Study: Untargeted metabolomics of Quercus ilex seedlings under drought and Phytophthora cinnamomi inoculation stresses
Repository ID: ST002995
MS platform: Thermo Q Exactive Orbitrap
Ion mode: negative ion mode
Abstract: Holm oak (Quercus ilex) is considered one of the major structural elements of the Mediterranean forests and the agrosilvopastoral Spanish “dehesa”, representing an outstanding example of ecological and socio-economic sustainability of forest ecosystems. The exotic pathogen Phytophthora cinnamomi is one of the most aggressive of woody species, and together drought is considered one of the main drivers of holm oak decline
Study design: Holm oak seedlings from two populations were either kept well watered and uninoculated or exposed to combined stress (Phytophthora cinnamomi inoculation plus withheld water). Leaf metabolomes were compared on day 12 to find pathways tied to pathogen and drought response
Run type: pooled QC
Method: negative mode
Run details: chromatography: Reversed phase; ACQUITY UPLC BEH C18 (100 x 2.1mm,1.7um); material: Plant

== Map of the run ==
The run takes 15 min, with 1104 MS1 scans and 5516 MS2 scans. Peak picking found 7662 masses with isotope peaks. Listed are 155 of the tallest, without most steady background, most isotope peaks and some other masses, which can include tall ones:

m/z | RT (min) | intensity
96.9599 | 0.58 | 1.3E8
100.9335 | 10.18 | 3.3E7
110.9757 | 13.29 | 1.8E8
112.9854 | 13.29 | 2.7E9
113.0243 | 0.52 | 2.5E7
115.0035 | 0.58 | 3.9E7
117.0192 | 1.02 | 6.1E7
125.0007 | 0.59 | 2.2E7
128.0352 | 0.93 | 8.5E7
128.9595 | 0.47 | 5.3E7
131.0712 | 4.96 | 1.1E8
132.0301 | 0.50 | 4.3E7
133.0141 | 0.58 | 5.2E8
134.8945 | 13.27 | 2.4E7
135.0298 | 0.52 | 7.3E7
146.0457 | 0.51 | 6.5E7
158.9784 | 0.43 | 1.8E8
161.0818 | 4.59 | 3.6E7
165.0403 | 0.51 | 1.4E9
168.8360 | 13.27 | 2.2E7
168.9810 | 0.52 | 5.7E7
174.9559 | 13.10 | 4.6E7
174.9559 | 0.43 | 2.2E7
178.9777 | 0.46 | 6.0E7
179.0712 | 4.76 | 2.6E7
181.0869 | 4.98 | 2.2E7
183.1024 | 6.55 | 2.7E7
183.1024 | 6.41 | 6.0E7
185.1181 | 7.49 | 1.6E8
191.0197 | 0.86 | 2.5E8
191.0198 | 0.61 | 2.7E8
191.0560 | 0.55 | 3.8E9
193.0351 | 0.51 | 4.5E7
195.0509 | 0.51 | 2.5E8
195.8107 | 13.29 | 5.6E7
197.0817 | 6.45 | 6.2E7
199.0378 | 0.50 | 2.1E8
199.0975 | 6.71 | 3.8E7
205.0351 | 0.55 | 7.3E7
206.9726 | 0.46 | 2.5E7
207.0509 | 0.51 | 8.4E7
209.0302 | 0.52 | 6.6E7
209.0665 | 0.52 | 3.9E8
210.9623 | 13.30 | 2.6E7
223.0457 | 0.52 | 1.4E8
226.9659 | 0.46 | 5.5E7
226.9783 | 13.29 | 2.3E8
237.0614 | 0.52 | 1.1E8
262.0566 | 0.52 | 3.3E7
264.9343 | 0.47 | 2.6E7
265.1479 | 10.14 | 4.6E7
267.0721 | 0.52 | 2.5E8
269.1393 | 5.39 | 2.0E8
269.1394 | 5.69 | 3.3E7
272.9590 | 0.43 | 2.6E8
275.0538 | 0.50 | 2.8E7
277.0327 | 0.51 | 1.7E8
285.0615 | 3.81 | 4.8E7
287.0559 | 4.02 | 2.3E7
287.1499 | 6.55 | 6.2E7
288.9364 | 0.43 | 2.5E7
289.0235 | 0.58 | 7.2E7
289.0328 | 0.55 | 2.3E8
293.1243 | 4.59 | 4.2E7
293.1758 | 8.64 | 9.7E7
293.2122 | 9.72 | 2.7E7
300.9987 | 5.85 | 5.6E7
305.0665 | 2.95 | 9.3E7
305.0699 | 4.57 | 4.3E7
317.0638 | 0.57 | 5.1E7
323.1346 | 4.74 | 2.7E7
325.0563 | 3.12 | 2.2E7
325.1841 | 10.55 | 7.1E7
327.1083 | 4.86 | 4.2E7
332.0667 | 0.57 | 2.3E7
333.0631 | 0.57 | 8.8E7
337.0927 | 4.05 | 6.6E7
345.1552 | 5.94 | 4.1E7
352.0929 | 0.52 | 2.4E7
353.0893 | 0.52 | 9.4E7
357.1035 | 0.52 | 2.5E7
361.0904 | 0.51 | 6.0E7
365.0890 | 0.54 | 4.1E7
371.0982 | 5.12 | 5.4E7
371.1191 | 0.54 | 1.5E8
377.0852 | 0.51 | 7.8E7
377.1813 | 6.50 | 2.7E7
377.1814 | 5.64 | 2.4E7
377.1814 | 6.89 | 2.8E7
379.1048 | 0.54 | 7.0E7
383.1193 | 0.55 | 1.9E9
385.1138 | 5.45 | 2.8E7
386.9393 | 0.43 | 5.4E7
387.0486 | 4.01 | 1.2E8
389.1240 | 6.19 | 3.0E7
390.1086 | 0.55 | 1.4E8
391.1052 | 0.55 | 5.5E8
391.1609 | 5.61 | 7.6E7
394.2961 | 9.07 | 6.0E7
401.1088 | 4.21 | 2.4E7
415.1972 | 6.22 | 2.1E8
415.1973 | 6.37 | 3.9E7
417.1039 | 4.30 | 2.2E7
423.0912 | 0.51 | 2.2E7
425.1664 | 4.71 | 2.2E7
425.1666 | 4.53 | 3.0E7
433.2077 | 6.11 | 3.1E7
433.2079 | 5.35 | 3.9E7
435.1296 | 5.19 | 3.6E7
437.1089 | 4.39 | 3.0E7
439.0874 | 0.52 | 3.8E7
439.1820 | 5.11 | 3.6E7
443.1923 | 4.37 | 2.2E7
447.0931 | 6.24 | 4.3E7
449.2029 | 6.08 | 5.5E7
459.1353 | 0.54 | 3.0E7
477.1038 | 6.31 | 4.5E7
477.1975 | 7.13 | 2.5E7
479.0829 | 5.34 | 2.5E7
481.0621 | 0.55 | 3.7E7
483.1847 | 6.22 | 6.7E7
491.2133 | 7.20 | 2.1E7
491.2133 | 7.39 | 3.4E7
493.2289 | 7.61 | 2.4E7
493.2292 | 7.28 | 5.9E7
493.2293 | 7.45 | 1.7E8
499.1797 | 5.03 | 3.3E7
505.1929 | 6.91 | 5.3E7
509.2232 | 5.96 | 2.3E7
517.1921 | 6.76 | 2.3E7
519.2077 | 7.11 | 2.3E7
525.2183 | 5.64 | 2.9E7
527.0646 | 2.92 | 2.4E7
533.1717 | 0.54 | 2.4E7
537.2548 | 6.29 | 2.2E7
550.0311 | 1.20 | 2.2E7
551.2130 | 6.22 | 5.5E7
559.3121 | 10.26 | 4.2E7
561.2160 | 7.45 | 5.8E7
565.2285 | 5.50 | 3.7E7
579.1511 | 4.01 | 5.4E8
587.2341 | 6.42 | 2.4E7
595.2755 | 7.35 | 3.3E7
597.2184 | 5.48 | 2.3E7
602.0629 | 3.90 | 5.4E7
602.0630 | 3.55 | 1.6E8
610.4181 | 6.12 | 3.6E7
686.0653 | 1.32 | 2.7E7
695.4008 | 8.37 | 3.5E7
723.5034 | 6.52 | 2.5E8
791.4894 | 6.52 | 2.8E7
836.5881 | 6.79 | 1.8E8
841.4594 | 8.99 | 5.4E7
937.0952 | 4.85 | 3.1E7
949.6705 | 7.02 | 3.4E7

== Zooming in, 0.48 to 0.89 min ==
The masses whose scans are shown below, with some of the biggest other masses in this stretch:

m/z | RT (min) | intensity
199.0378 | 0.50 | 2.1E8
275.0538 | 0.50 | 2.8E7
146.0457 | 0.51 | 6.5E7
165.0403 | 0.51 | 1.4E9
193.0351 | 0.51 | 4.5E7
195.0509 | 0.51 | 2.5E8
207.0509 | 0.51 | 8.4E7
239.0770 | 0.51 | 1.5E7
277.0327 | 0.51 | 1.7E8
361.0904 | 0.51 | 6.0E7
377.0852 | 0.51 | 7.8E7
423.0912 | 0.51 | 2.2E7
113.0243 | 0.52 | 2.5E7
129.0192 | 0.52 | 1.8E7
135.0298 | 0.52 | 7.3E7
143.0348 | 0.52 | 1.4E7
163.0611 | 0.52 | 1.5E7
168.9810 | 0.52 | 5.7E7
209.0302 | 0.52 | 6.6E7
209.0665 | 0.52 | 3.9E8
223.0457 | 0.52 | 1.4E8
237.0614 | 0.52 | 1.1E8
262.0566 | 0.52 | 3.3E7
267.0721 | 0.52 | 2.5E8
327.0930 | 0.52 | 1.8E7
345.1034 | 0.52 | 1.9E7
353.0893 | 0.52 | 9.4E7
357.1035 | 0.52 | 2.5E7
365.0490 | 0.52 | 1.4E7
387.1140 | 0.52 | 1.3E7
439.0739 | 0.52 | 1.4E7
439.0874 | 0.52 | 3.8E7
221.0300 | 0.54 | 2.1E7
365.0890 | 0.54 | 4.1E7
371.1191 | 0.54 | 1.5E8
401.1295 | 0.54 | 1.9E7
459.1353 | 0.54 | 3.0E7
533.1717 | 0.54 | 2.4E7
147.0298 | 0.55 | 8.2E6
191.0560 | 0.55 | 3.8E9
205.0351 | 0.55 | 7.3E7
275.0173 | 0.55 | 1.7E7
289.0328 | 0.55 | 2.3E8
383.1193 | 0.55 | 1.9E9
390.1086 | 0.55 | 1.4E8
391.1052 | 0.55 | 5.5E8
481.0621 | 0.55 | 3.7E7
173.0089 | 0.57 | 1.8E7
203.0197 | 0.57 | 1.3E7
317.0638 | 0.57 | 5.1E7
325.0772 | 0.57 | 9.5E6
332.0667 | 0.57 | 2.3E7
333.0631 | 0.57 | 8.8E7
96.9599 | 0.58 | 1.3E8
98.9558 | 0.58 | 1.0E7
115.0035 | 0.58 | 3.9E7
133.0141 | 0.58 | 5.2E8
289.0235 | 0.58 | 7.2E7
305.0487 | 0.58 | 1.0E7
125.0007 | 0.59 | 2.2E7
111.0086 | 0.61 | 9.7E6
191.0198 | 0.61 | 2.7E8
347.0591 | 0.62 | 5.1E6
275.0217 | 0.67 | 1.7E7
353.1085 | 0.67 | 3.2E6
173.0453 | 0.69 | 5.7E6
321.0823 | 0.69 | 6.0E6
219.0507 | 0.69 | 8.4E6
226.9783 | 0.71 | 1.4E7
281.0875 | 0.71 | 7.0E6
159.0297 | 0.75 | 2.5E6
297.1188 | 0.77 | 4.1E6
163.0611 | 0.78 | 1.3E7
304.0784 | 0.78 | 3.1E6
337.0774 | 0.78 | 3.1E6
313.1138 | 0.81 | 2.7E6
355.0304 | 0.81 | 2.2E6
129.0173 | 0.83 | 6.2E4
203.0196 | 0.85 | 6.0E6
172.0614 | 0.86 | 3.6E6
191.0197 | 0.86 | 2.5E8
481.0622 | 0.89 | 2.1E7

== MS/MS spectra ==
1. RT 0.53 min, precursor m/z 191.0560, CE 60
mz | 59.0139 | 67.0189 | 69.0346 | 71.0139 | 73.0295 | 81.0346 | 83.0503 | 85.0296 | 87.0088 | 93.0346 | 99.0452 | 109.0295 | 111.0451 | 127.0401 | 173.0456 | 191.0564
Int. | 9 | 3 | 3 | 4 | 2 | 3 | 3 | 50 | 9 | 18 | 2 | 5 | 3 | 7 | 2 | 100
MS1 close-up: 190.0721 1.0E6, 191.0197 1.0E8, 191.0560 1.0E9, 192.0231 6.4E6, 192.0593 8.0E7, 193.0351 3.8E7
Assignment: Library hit: Quinic acid; C7H12O6; [M-H]-; O=C(O)C1(O)CC(O)C(O)C(O)C1.
Fragment ions: 59.0139: C2H3O2- acetate or sugar cross-ring ion; 67.0189: C4H3O- (C3H8O5 lost); 69.0346: C4H5O- (C3H6O5 lost); 71.0139: C3H3O2- (C4H8O4 lost); 73.0295: C3H5O2- (C4H6O4 lost); 81.0346: C5H5O- (C2H6O5 lost); 83.0503: C5H7O- (C2H4O5 lost); 85.0296: C4H5O2- (C3H6O4 lost); 87.0088: C3H3O3- (C4H8O3 lost); 93.0346: C6H5O-; 99.0452: C5H7O2- (C2H4O4 lost); 109.0295: C6H5O2-; 111.0451: C6H7O2- (CH4O4 lost); 127.0401: C6H7O3- (CH2O2 + H2O lost); 173.0456: C7H9O5- (H2O lost); 191.0564: C7H11O6- (precursor)

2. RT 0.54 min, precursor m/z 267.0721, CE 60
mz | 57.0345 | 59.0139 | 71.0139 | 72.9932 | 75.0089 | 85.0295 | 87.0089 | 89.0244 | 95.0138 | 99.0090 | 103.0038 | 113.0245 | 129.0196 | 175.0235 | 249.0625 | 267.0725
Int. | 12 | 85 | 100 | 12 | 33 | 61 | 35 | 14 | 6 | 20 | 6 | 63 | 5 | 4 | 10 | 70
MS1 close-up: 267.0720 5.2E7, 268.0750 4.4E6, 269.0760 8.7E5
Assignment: Likely formula C9H16O9 ([M-H]-, ion C9H15O9-).
Possible structures for C9H16O9 [M-H]- (probability): 0.06 O=C(O)C1OC(OCC(O)CO)C(O)C(O)C1O (in silico); 0.05 O=C(O)C1OC(C(O)C(O)CO)C(O)C(O)C1O; 0.04 O=C(O)C1OC(OC(CO)CO)C(O)C(O)C1O (in silico); 0.85 none of these
Fragment ions: 57.0345: C3H5O-; 59.0139: C2H3O2-; 71.0139: C3H3O2- (C6H12O7 lost); 72.9932: C2HO3- (C7H14O6 lost); 75.0089: C2H3O3- (C7H12O6 lost); 85.0295: C4H5O2- (C5H10O7 lost); 87.0089: C3H3O3- (C6H12O6 lost); 89.0244: C3H5O3- (C6H10O6 lost); 95.0138: C5H3O2-; 99.0090: C4H3O3- (C5H12O6 lost); 103.0038: C3H3O4- (C6H12O5 lost); 113.0245: C5H5O3- (C4H10O6 lost); 129.0196: C5H5O4- (C4H10O5 lost); 249.0625: C9H13O8- (H2O lost); 267.0725: C9H15O9- (precursor)

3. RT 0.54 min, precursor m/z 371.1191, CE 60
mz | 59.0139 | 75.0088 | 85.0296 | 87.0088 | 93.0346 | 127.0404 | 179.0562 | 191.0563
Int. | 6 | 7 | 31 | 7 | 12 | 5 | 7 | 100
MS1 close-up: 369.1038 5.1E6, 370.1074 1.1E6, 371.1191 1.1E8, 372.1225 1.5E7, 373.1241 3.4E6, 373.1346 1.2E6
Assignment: Likely formula C13H24O12 ([M-H]-, ion C13H23O12-). Class: Organooxygen compounds.
Fragment ions: 59.0139: C2H3O2-; 75.0088: C2H3O3-; 85.0296: C4H5O2-; 87.0088: C3H3O3-; 93.0346: C6H5O-; 127.0404: C6H7O3-; 179.0562: C6H11O6- (C7H12O6 lost); 191.0563: C7H11O6- (C6H12O6 lost)

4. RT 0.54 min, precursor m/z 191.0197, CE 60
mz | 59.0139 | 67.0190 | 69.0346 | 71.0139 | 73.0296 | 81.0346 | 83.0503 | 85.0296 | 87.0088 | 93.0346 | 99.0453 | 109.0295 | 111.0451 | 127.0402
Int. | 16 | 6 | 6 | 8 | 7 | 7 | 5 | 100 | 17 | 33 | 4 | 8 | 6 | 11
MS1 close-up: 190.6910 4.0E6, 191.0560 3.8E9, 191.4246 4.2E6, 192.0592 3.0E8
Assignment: Best structure, with high confidence: Citric acid, O=C(O)CC(O)(CC(=O)O)C(=O)O (C6H8O7, [M-H]-).
Possible structures for C6H8O7 [M-H]- (probability): 0.92 Citric acid, O=C(O)CC(O)(CC(=O)O)C(=O)O; 0.08 none of these
Fragment ions: 59.0139: C2H3O2- acetate or sugar cross-ring ion; 67.0190: C4H3O- (C2H4O6 lost); 69.0346: C4H5O- (C2H2O6 lost); 71.0139: C3H3O2- (C3H4O5 lost); 73.0296: C3H5O2- (C3H2O5 lost); 85.0296: C4H5O2- (C2H2O5 lost); 87.0088: C3H3O3- (C3H4O4 lost)

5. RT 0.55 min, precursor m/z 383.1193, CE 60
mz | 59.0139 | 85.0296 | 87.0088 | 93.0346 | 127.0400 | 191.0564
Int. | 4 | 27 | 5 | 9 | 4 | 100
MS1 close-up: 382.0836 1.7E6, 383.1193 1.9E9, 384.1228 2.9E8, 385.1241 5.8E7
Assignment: Comes out with scan 1, and the two masses fit one molecule, C7H12O6, as [M-H]- there and [2M-H]- here. So this ion is probably C14H23O12-.
Fragment ions: 59.0139: C2H3O2-; 85.0296: C4H5O2-; 87.0088: C3H3O3-; 93.0346: C6H5O-; 127.0400: C6H7O3-; 191.0564: C7H11O6- (C7H12O6 lost)

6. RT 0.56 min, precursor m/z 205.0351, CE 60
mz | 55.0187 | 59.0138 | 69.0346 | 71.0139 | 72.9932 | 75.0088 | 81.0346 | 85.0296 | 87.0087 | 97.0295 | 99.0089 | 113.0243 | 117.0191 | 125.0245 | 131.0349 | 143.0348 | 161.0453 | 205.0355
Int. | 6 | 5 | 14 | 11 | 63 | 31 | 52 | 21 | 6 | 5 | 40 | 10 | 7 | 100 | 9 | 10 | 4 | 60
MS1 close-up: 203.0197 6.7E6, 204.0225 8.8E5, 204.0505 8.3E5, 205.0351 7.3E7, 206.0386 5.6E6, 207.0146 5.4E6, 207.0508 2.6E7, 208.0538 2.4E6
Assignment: Likely formula C7H10O7 ([M-H]-, ion C7H9O7-).
Possible structures for C7H10O7 [M-H]- (probability): 0.14 O=C(O)C(O)CC1OC(=O)C(O)C1O; 0.04 2,6-dihydroxy-4-oxoheptanedioic acid, O=C(CC(O)C(=O)O)CC(O)C(=O)O; 0.82 none of these
Fragment ions: 55.0187: C3H3O- (C4H6O6 lost); 59.0138: C2H3O2- (C5H6O5 lost); 69.0346: C4H5O- (C3H4O6 lost); 71.0139: C3H3O2- (C4H6O5 lost); 72.9932: C2HO3- (C5H8O4 lost); 75.0088: C2H3O3- (C5H6O4 lost); 81.0346: C5H5O- (C2H4O6 lost); 85.0296: C4H5O2- (C3H4O5 lost); 87.0087: C3H3O3- (C4H6O4 lost); 97.0295: C5H5O2- (C2H4O5 lost); 99.0089: C4H3O3- (C3H6O4 lost); 113.0243: C5H5O3- (C2H4O4 lost); 117.0191: C4H5O4- (C3H4O3 lost); 125.0245: C6H5O3- (CH4O4 lost); 131.0349: C5H7O4- (C2H2O3 lost); 143.0348: C6H7O4- (CH2O3 lost); 161.0453: C6H9O5- (CO2 lost); 205.0355: C7H9O7- (precursor)

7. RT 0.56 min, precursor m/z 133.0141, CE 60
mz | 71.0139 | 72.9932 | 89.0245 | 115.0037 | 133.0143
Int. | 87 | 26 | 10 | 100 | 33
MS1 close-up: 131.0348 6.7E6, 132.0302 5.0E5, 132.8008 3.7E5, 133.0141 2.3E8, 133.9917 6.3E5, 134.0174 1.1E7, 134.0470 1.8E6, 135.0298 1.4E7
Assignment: The ion is C4H5O5-.
Fragment ions: 71.0139: C3H3O2- (CH2O3 lost); 72.9932: C2HO3- (C2H4O2 lost); 89.0245: C3H5O3- (CO2 lost); 115.0037: C4H3O4- (H2O lost); 133.0143: C4H5O5- (precursor)

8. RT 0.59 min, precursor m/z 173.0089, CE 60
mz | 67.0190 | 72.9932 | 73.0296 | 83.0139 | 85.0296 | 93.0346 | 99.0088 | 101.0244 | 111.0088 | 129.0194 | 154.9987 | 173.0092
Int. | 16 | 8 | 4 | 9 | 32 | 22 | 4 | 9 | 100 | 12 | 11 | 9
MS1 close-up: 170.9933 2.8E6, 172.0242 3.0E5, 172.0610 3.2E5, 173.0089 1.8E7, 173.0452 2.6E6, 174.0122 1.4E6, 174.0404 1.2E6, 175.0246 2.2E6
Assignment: Likely formula C6H6O6 ([M-H]-, ion C6H5O6-).
Possible structures for C6H6O6 [M-H]- (probability): 0.18 O=CC(O)C1OC(=O)C(O)=C1O; 0.04 2-hydroxy-2-(hydroxymethyl)-1,3-dioxepine-4,7-dione, O=C1C=CC(=O)OC(O)(CO)O1; 0.78 none of these
Fragment ions: 67.0190: C4H3O- (C2H2O5 lost); 72.9932: C2HO3- (C4H4O3 lost); 73.0296: C3H5O2- (C3O4 lost); 83.0139: C4H3O2- (C2H2O4 lost); 85.0296: C4H5O2- (C2O4 lost); 99.0088: C4H3O3- (C2H2O3 lost); 101.0244: C4H5O3- (C2O3 lost); 111.0088: C5H3O3- (CH2O3 lost); 129.0194: C5H5O4- (CO2 lost); 173.0092: C6H5O6- (precursor)

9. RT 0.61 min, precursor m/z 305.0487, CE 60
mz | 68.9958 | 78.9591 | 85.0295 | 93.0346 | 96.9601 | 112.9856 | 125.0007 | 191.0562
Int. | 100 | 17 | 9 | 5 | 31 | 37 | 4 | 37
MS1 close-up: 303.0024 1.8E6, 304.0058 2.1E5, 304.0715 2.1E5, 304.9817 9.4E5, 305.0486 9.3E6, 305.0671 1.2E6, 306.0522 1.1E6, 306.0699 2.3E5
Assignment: The ion is C9H12F3O8-. Class: Organooxygen compounds. Another ion of the same compound would help confirm this.
Fragment ions: 68.9958: CF3-; 85.0295: C4H5O2-; 93.0346: C6H5O-; 112.9856: C2F3O2- (C7H12O6 lost); 191.0562: C7H11O6- (C2HF3O2 lost)

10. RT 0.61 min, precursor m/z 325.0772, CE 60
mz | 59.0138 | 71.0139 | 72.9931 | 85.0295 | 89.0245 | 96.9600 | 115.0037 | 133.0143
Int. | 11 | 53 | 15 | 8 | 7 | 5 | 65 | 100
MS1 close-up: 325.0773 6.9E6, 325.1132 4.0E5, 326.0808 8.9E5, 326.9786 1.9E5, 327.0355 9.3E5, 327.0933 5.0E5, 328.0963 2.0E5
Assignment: The ion is C11H17O11-.
Fragment ions: 59.0138: C2H3O2-; 71.0139: C3H3O2-; 72.9931: C2HO3-; 85.0295: C4H5O2-; 89.0245: C3H5O3-; 115.0037: C4H3O4-; 133.0143: C4H5O5- (C7H12O6 lost)

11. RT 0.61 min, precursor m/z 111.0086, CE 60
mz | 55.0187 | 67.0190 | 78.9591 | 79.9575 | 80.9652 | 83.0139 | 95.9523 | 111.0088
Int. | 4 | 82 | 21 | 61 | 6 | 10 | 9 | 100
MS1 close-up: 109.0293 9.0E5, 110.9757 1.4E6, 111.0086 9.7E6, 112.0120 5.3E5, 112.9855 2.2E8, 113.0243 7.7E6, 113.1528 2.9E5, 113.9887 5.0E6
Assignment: Likely formula C5H4O3 ([M-H]-, ion C5H3O3-).
Possible structures for C5H4O3 [M-H]- (probability): 0.14 O=C1C=CC(=CO)O1 (in silico); 0.08 3-hydroxy-2H-pyran-2-one, O=c1occcc1O; 0.05 Citraconic anhydride, CC1=CC(=O)OC1=O; 0.73 none of these
Fragment ions: 55.0187: C3H3O- (C2O2 lost); 67.0190: C4H3O- (CO2 lost); 83.0139: C4H3O2- (CO lost); 111.0088: C5H3O3- (precursor)

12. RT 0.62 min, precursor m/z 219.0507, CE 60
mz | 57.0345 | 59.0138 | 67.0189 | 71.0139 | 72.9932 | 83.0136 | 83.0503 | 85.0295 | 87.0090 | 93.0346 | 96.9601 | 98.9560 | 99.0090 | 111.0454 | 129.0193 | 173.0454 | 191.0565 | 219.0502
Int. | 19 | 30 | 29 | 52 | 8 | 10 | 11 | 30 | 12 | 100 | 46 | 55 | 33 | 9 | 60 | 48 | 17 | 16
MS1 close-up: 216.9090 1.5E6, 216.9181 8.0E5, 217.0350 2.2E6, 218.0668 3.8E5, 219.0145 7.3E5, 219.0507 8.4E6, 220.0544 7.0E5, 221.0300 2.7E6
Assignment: The ion is C8H11O7-.
Fragment ions: 57.0345: C3H5O- (C5H6O6 lost); 59.0138: C2H3O2- (C6H8O5 lost); 67.0189: C4H3O- (C4H8O6 lost); 71.0139: C3H3O2- (C5H8O5 lost); 72.9932: C2HO3- (C6H10O4 lost); 83.0136: C4H3O2- (C4H8O5 lost); 83.0503: C5H7O- (C3H4O6 lost); 85.0295: C4H5O2- (C4H6O5 lost); 87.0090: C3H3O3- (C5H8O4 lost); 93.0346: C6H5O- (C2H6O6 lost); 99.0090: C4H3O3- (C4H8O4 lost); 111.0454: C6H7O2- (C2H4O5 lost); 129.0193: C5H5O4- (C3H6O3 lost); 173.0454: C7H9O5- (CH2O2 lost); 191.0565: C7H11O6- (CO lost); 219.0502: C8H11O7- (precursor)

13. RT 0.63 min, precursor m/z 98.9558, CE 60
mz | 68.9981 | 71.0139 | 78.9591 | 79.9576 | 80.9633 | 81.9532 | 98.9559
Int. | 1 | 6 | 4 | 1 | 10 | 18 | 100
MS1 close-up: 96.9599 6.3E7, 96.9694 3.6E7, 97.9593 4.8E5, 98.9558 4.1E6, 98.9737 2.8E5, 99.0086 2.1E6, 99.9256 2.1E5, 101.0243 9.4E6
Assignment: Likely inorganic or metal-containing ion.

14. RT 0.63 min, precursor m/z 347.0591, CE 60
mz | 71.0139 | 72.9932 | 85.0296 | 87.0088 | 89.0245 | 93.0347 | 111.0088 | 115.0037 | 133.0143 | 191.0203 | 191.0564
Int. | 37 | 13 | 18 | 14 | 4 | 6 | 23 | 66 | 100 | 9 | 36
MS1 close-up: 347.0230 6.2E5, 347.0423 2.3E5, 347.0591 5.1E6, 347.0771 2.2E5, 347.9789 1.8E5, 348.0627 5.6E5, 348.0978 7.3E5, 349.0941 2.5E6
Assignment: Likely formula C11H18O11 ([M+Na-2H]-, ion C11H16NaO11-). Another ion of the same compound would help confirm this.
Fragment ions: 71.0139: C3H3O2-; 72.9932: C2HO3-; 85.0296: C4H5O2-; 87.0088: C3H3O3-; 89.0245: C3H5O3-; 93.0347: C6H5O-; 111.0088: C5H3O3-; 115.0037: C4H3O4-; 133.0143: C4H5O5-; 191.0203: C6H7O7- (C5H9NaO4 lost); 191.0564: C7H11O6- (C4H5NaO5 lost)

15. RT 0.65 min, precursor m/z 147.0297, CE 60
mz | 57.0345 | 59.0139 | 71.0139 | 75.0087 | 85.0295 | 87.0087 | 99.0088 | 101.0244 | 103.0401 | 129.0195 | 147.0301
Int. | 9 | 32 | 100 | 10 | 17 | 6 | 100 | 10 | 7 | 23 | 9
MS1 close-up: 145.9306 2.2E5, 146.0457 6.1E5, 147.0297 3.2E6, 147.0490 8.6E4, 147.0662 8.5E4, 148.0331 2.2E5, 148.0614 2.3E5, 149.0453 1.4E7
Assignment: The ion is C5H7O5-.
Fragment ions: 57.0345: C3H5O- (C2H2O4 lost); 59.0139: C2H3O2- (C3H4O3 lost); 71.0139: C3H3O2- (C2H4O3 lost); 75.0087: C2H3O3- (C3H4O2 lost); 85.0295: C4H5O2- (CH2O3 lost); 87.0087: C3H3O3- (C2H4O2 lost); 99.0088: C4H3O3- (CH4O2 lost); 101.0244: C4H5O3- (CH2O2 lost); 103.0401: C4H7O3- (CO2 lost); 129.0195: C5H5O4- (H2O lost); 147.0301: C5H7O5- (precursor)

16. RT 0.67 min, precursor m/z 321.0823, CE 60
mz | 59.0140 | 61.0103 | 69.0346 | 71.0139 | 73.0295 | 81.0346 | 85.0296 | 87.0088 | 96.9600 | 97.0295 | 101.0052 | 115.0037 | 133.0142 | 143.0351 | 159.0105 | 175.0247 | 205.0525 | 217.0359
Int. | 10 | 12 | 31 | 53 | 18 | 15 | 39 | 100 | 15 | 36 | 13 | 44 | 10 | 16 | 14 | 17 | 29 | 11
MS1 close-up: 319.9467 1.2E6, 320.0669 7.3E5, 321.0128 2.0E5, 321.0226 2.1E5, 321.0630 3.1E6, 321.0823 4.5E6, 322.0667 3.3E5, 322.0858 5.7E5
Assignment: Likely formula C12H18O10 ([M-H]-, ion C12H17O10-).
Fragment ions: 59.0140: C2H3O2-; 69.0346: C4H5O-; 71.0139: C3H3O2-; 73.0295: C3H5O2-; 81.0346: C5H5O-; 85.0296: C4H5O2-; 87.0088: C3H3O3-; 97.0295: C5H5O2-; 115.0037: C4H3O4-; 133.0142: C4H5O5- (C8H12O5 lost); 143.0351: C6H7O4- (C6H10O6 lost); 175.0247: C6H7O6- (C6H10O4 lost); 217.0359: C8H9O7- (C4H8O3 lost)

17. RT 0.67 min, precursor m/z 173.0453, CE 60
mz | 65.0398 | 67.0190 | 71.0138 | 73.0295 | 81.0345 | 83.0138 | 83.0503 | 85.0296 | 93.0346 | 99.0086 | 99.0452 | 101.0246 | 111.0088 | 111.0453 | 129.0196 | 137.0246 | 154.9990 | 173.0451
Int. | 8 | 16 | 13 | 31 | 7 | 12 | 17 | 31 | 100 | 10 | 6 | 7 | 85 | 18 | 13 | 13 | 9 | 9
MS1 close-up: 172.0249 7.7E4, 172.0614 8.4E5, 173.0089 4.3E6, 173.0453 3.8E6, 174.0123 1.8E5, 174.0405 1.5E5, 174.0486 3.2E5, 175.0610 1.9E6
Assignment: The ion is C7H9O5-.
Fragment ions: 65.0398: C5H5- (C2H4O5 lost); 67.0190: C4H3O- (C3H6O4 lost); 71.0138: C3H3O2- (C4H6O3 lost); 73.0295: C3H5O2- (C4H4O3 lost); 81.0345: C5H5O- (C2H4O4 lost); 83.0138: C4H3O2- (C3H6O3 lost); 83.0503: C5H7O- (C2H2O4 lost); 85.0296: C4H5O2- (C3H4O3 lost); 93.0346: C6H5O- (CH4O4 lost); 99.0086: C4H3O3- (C3H6O2 lost); 99.0452: C5H7O2- (C2H2O3 lost); 101.0246: C4H5O3- (C3H4O2 lost); 111.0088: C5H3O3- (C2H6O2 lost); 111.0453: C6H7O2- (CH2O3 lost); 129.0196: C5H5O4- (C2H4O lost); 137.0246: C7H5O3- (2 H2O lost); 173.0451: C7H9O5- (precursor)

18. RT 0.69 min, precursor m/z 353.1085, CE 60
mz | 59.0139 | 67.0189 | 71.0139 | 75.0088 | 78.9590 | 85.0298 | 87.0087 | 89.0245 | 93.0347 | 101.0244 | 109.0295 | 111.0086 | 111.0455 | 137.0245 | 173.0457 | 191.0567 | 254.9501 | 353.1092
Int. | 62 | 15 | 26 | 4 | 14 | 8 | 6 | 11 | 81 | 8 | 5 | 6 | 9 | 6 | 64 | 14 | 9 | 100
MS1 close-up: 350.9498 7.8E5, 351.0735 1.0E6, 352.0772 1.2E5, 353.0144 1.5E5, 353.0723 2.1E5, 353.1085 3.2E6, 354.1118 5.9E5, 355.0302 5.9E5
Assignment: Likely formula C13H22O11 ([M-H]-, ion C13H21O11-). Class: Organooxygen compounds.
Fragment ions: 59.0139: C2H3O2-; 67.0189: C4H3O-; 71.0139: C3H3O2-; 75.0088: C2H3O3-; 85.0298: C4H5O2-; 87.0087: C3H3O3-; 89.0245: C3H5O3-; 93.0347: C6H5O-; 101.0244: C4H5O3-; 109.0295: C6H5O2-; 111.0086: C5H3O3-; 111.0455: C6H7O2-; 137.0245: C7H5O3-; 173.0457: C7H9O5- (C6H12O6 lost); 191.0567: C7H11O6- (C6H10O5 lost); 353.1092: C13H21O11- (precursor)

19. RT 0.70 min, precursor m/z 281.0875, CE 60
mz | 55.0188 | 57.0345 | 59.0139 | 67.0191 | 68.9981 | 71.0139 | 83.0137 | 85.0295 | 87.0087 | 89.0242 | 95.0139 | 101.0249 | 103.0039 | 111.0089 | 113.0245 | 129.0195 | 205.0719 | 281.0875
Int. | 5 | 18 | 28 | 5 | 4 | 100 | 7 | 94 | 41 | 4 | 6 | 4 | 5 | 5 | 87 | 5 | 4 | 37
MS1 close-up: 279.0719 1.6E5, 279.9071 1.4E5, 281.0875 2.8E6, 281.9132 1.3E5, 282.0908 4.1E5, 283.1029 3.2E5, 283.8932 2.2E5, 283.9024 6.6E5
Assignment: Likely formula C10H18O9 ([M-H]-, ion C10H17O9-).
Fragment ions: 55.0188: C3H3O-; 57.0345: C3H5O-; 59.0139: C2H3O2-; 67.0191: C4H3O-; 68.9981: C3HO2-; 71.0139: C3H3O2-; 83.0137: C4H3O2- (C6H14O7 lost); 85.0295: C4H5O2- (C6H12O7 lost); 87.0087: C3H3O3- (C7H14O6 lost); 89.0242: C3H5O3- (C7H12O6 lost); 95.0139: C5H3O2-; 101.0249: C4H5O3- (C6H12O6 lost); 103.0039: C3H3O4- (C7H14O5 lost); 111.0089: C5H3O3-; 113.0245: C5H5O3- (C5H12O6 lost); 129.0195: C5H5O4- (C5H12O5 lost); 205.0719: C8H13O6- (C2H4O3 lost); 281.0875: C10H17O9- (precursor)

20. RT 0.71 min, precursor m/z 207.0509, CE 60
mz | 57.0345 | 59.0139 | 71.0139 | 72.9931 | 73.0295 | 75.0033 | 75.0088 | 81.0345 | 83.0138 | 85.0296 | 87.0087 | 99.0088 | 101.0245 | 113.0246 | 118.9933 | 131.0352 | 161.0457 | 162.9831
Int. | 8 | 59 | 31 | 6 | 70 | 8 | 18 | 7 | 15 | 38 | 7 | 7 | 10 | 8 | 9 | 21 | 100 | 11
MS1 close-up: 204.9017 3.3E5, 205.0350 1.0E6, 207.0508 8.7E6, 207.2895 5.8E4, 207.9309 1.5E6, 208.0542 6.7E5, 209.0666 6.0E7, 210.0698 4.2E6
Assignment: The ion is C7H11O7-.
Fragment ions: 57.0345: C3H5O- (C4H6O6 lost); 59.0139: C2H3O2- (C5H8O5 lost); 71.0139: C3H3O2- (C4H8O5 lost); 72.9931: C2HO3- (C5H10O4 lost); 73.0295: C3H5O2- (C4H6O5 lost); 75.0088: C2H3O3- (C5H8O4 lost); 81.0345: C5H5O- (C2H6O6 lost); 83.0138: C4H3O2- (C3H8O5 lost); 85.0296: C4H5O2- (C3H6O5 lost); 87.0087: C3H3O3- (C4H8O4 lost); 99.0088: C4H3O3- (C3H8O4 lost); 101.0245: C4H5O3- (C3H6O4 lost); 113.0246: C5H5O3- (C2H6O4 lost); 131.0352: C5H7O4- (C2H4O3 lost); 161.0457: C6H9O5- (CH2O2 lost)

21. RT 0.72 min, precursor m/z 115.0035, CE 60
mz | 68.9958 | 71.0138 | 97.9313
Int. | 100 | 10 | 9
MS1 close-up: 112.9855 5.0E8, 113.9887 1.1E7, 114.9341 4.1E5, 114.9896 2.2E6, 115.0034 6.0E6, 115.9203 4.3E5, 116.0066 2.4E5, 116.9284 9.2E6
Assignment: Elutes with scan 7, whose fragments include this mass, so it may be a piece broken off in the ion source. Without that clue: Best ion formula, uncertain: C4H3O4-.

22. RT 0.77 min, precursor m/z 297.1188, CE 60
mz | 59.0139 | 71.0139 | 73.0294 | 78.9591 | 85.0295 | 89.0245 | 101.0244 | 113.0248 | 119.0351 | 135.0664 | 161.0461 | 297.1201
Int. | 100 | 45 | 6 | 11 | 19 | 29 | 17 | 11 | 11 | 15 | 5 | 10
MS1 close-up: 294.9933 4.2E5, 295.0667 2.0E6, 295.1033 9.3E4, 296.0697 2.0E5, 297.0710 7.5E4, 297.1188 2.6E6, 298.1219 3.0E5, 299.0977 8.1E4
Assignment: The ion is C11H21O9-.
Fragment ions: 59.0139: C2H3O2-; 71.0139: C3H3O2-; 73.0294: C3H5O2-; 85.0295: C4H5O2-; 89.0245: C3H5O3-; 101.0244: C4H5O3- (C7H16O6 lost); 113.0248: C5H5O3-; 119.0351: C4H7O4- (C7H14O5 lost); 135.0664: C5H11O4- (C6H10O5 lost); 161.0461: C6H9O5- (C5H12O4 lost); 297.1201: C11H21O9- (precursor)

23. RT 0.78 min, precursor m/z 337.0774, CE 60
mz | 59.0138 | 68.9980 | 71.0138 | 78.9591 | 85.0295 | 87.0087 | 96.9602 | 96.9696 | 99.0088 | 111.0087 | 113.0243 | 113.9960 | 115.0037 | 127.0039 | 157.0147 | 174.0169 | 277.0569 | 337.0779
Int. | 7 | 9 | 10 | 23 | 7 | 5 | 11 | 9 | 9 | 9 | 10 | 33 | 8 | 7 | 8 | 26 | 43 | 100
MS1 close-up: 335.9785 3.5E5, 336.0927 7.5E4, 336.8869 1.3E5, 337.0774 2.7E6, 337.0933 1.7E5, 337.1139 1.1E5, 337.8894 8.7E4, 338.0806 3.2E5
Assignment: C12H18O11, [M-H]-: ascorbyl glucoside or an isomer (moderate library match). O=C1OC(C(O)CO)C(O)=C1OC1OC(CO)C(O)C(O)C1O.
Fragment ions: 59.0138: C2H3O2-; 68.9980: C3HO2-; 71.0138: C3H3O2-; 85.0295: C4H5O2-; 87.0087: C3H3O3-; 99.0088: C4H3O3-; 111.0087: C5H3O3-; 113.0243: C5H5O3-; 113.9960: C4H2O4-•; 115.0037: C4H3O4-; 127.0039: C5H3O4-; 157.0147: C6H5O5- (C6H12O6 lost); 174.0169: C6H6O6-•; 277.0569: C10H13O9- (C2H4O2 lost); 337.0779: C12H17O11- (precursor)

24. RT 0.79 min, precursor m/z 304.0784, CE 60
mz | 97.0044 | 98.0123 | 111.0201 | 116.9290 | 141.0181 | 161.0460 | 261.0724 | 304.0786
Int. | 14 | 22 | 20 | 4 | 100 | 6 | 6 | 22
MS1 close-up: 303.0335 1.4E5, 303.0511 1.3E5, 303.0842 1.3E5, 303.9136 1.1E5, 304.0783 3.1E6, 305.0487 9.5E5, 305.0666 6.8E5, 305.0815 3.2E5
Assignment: Best ion formula, uncertain: C10H14N3O8-.
Fragment ions: 97.0044: C3HN2O2-; 98.0123: C3H2N2O2-•; 111.0201: C4H3N2O2- (C6H11NO6 lost); 141.0181: C4H3N3O3-•; 161.0460: C6H9O5- (C4H5N3O3 lost); 261.0724: C9H13N2O7- (HNCO lost); 304.0786: C10H14N3O8- (precursor)

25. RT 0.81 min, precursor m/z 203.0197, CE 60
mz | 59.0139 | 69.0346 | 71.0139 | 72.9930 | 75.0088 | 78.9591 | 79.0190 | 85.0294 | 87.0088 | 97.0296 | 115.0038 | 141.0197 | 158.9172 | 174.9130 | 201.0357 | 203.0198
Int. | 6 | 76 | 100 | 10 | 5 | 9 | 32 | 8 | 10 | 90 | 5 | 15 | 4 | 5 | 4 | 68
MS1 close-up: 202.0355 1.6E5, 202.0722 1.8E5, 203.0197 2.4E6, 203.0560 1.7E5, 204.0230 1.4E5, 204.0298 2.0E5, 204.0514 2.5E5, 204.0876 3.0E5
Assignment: The ion is C7H7O7-.
Fragment ions: 59.0139: C2H3O2- (C5H4O5 lost); 69.0346: C4H5O- (C3H2O6 lost); 71.0139: C3H3O2- (C4H4O5 lost); 72.9930: C2HO3- (C5H6O4 lost); 75.0088: C2H3O3- (C5H4O4 lost); 79.0190: C5H3O- (C2H4O6 lost); 85.0294: C4H5O2- (C3H2O5 lost); 87.0088: C3H3O3- (C4H4O4 lost); 97.0296: C5H5O2- (C2H2O5 lost); 115.0038: C4H3O4- (C3H4O3 lost); 141.0197: C6H5O4- (CH2O3 lost); 203.0198: C7H7O7- (precursor)

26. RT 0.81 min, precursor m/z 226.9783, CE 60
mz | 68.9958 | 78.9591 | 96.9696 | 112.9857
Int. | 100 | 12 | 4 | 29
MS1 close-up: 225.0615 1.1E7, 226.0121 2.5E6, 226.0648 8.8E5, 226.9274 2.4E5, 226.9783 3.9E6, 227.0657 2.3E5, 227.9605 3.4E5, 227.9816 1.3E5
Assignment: The ion is C4HF6O4-.
Fragment ions: 68.9958: CF3- (C3HF3O4 lost); 112.9857: C2F3O2- (C2HF3O2 lost)

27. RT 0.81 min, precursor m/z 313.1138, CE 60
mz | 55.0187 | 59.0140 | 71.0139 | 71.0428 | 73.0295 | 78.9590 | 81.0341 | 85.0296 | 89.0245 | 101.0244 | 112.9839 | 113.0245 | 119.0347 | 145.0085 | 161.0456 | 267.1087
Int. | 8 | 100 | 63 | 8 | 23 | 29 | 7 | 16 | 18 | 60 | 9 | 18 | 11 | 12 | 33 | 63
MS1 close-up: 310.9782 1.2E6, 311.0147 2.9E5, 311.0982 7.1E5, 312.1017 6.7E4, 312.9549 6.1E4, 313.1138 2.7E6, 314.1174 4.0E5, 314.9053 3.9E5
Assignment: The ion is C11H21O10-.
Fragment ions: 55.0187: C3H3O-; 59.0140: C2H3O2-; 71.0139: C3H3O2-; 73.0295: C3H5O2-; 81.0341: C5H5O-; 85.0296: C4H5O2-; 89.0245: C3H5O3-; 101.0244: C4H5O3-; 113.0245: C5H5O3-; 119.0347: C4H7O4- (C7H14O6 lost); 161.0456: C6H9O5- (C5H12O5 lost); 267.1087: C10H19O8- (CH2O2 lost)

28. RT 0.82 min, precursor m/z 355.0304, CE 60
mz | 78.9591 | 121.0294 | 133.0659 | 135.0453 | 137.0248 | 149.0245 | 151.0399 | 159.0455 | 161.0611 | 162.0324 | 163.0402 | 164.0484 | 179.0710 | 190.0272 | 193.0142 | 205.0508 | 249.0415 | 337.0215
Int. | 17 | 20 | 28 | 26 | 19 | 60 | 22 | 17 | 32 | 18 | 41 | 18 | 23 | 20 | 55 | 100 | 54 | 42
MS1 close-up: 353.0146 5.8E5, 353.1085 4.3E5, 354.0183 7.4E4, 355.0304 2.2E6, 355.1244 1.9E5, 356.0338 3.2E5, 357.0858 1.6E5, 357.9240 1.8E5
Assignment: Formula C14H12O11, ion [M-H]-. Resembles Chebulic acid (O=C(O)CC(C(=O)O)C1c2c(cc(O)c(O)c2O)C(=O)OC1C(=O)O) but not peak for peak; possibly an isomer.
Fragment ions: 121.0294: C7H5O2-; 135.0453: C8H7O2-; 137.0248: C7H5O3-; 149.0245: C8H5O3-; 151.0399: C8H7O3-; 159.0455: C10H7O2- (C4H4O9 lost); 161.0611: C10H9O2- (C4H2O9 lost); 162.0324: C9H6O3-•; 163.0402: C9H7O3- (C5H4O8 lost); 164.0484: C9H8O3-•; 190.0272: C10H6O4-•; 193.0142: C9H5O5- (C5H6O6 lost); 205.0508: C11H9O4- (C3H2O7 lost); 249.0415: C12H9O6- (C2H2O5 lost)

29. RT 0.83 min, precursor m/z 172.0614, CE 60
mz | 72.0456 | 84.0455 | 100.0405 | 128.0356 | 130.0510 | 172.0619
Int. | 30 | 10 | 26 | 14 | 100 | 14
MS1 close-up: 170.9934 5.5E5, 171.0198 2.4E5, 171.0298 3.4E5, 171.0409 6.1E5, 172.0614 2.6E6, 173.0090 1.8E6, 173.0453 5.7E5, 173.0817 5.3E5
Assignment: Likely formula C7H11NO4 ([M-H]-, ion C7H10NO4-).
Possible structures for C7H11NO4 [M-H]- (probability): 0.34 Oxaceprol, CC(=O)N1CC(O)CC1C(=O)O; 0.66 none of these
Fragment ions: 72.0456: C3H6NO- (C4H4O3 lost); 84.0455: C4H6NO- (C3H4O3 lost); 100.0405: C4H6NO2- (C3H4O2 lost); 128.0356: C5H6NO3- (C2H4O lost); 130.0510: C5H8NO3- (C2H2O lost); 172.0619: C7H10NO4- (precursor)

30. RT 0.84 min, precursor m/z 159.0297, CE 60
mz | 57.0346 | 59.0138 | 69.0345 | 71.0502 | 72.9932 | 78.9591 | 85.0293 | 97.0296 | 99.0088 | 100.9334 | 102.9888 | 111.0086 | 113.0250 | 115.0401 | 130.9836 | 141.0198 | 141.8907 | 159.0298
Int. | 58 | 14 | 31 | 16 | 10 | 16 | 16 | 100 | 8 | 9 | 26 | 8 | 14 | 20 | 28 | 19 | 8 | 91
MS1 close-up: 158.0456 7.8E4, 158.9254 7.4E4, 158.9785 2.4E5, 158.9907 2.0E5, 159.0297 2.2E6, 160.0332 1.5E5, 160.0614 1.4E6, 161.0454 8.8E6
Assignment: The ion is C6H7O5-.
Fragment ions: 57.0346: C3H5O- (C3H2O4 lost); 59.0138: C2H3O2- (C4H4O3 lost); 69.0345: C4H5O- (C2H2O4 lost); 71.0502: C4H7O- (C2O4 lost); 72.9932: C2HO3- (C4H6O2 lost); 85.0293: C4H5O2- (C2H2O3 lost); 97.0296: C5H5O2- (CH2O3 lost); 99.0088: C4H3O3- (C2H4O2 lost); 111.0086: C5H3O3- (CH4O2 lost); 113.0250: C5H5O3- (CH2O2 lost); 115.0401: C5H7O3- (CO2 lost); 141.0198: C6H5O4- (H2O lost); 159.0298: C6H7O5- (precursor)

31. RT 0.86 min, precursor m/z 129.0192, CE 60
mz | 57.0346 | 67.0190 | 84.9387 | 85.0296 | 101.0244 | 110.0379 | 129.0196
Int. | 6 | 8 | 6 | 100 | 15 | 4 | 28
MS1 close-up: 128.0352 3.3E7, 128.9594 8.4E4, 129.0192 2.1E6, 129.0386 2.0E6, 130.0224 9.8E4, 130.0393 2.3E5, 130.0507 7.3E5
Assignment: Likely formula C5H6O4 ([M-H]-, ion C5H5O4-).
Possible structures for C5H6O4 [M-H]- (probability): 0.41 Citraconic acid, CC(=CC(=O)O)C(=O)O; 0.07 2-methyl-3,4-dioxobutanoic acid, CC(C(=O)O)C(=O)C=O; 0.04 O=C1CCC(C(=O)O)O1; 0.04 2,5-dioxopentanoic acid, O=CCCC(=O)C(=O)O; 0.44 none of these
Fragment ions: 57.0346: C3H5O- (C2O3 lost); 67.0190: C4H3O- (CH2O3 lost); 85.0296: C4H5O2- (CO2 lost); 101.0244: C4H5O3- (CO lost); 129.0196: C5H5O4- (precursor)

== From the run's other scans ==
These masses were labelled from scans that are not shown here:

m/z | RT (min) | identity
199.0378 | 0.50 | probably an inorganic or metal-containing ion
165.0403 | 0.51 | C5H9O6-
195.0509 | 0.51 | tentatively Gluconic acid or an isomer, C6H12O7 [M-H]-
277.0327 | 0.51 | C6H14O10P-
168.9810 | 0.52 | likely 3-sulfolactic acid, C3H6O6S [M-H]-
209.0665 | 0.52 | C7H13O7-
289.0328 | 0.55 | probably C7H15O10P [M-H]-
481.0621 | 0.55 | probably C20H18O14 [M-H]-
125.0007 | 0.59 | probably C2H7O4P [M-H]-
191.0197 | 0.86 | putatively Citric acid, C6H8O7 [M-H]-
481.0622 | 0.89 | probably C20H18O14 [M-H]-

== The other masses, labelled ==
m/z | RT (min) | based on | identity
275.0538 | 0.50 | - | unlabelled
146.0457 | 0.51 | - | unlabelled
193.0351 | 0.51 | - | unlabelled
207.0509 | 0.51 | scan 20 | C7H11O7-
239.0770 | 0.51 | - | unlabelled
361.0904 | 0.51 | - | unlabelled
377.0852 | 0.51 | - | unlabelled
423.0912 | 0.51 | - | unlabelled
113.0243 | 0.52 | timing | probably an in-source fragment of the molecule that gives 267.0721 (C9H16O9)
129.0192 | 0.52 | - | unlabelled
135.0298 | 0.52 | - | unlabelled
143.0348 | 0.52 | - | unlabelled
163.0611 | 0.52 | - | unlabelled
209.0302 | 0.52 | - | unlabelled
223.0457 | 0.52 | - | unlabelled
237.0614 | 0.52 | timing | probably [M+HCOO]- of the molecule that gives 191.0560 (putatively Quinic acid)
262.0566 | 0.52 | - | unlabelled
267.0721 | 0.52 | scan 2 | probably C9H16O9 [M-H]-
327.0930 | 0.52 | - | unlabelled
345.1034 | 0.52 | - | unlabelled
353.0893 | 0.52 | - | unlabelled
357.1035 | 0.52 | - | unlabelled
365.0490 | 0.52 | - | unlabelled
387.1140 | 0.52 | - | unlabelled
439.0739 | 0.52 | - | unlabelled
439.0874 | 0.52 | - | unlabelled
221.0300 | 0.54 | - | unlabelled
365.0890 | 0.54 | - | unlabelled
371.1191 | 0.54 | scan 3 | probably C13H24O12 [M-H]-
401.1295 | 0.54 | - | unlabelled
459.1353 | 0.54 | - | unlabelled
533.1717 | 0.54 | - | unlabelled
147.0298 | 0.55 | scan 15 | C5H7O5-
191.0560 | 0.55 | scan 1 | putatively Quinic acid, C7H12O6 [M-H]-
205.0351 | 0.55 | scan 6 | probably C7H10O7 [M-H]-
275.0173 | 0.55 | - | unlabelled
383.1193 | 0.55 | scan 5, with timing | probably [2M-H]- of the molecule that gives 191.0560 (putatively Quinic acid)
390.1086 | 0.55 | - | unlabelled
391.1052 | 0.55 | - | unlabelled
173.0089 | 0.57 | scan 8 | probably C6H6O6 [M-H]-
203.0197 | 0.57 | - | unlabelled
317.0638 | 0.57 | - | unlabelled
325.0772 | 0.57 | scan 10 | C11H17O11-
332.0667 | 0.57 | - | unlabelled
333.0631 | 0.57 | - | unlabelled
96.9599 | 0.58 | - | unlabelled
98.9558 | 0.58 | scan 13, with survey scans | probably an isotope peak of 96.9599
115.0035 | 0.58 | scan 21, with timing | C4H3O4-, probably an in-source fragment of the molecule that gives 133.0141 (C4H5O5-)
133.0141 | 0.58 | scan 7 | C4H5O5-
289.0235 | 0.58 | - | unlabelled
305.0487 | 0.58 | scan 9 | probably C9H12F3O8-
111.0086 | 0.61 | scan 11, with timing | C5H3O3-, probably an in-source fragment of the molecule that gives 347.0591 (C11H18O11)
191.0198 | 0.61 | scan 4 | Citric acid, C6H8O7 [M-H]-
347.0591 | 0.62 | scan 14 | probably C11H18O11 [M+Na-2H]-
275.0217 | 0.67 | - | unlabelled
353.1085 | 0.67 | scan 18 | probably C13H22O11 [M-H]-
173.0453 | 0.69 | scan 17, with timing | C7H9O5-, probably an in-source fragment of the molecule that gives 353.1085 (C13H22O11)
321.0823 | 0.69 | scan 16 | probably C12H18O10 [M-H]-
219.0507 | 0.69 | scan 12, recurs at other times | C8H11O7- (perhaps background, or a peak's tail)
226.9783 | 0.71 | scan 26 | C4HF6O4-
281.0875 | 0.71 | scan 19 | probably C10H18O9 [M-H]-
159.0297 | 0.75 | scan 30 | C6H7O5-
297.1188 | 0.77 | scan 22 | C11H21O9-
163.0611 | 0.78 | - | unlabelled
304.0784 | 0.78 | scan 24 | tentatively C10H14N3O8-
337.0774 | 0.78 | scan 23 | tentatively ascorbyl glucoside or an isomer, C12H18O11 [M-H]-
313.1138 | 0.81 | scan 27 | C11H21O10-
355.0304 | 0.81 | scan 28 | tentatively Chebulic acid or an isomer, C14H12O11 [M-H]-
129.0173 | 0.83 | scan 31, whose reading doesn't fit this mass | unlabelled
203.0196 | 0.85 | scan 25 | C7H7O7-
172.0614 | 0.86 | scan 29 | probably C7H11NO4 [M-H]-

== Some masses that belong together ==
- At 0.52 min, 2 masses probably come from one molecule, C9H16O9: 267.0721 [M-H]- and 113.0243 fragment.
- At 0.55 min, 3 masses probably come from one molecule, putatively Quinic acid (C7H12O6): 191.0560 [M-H]-, 237.0614 [M+HCOO]- and 383.1193 [2M-H]-.
- At 0.62 min, 2 masses probably come from one molecule, C11H18O11: 347.0591 [M+Na-2H]- and 111.0086 fragment.
- At 0.67 min, 2 masses probably come from one molecule, C13H22O11: 353.1085 [M-H]- and 173.0453 fragment.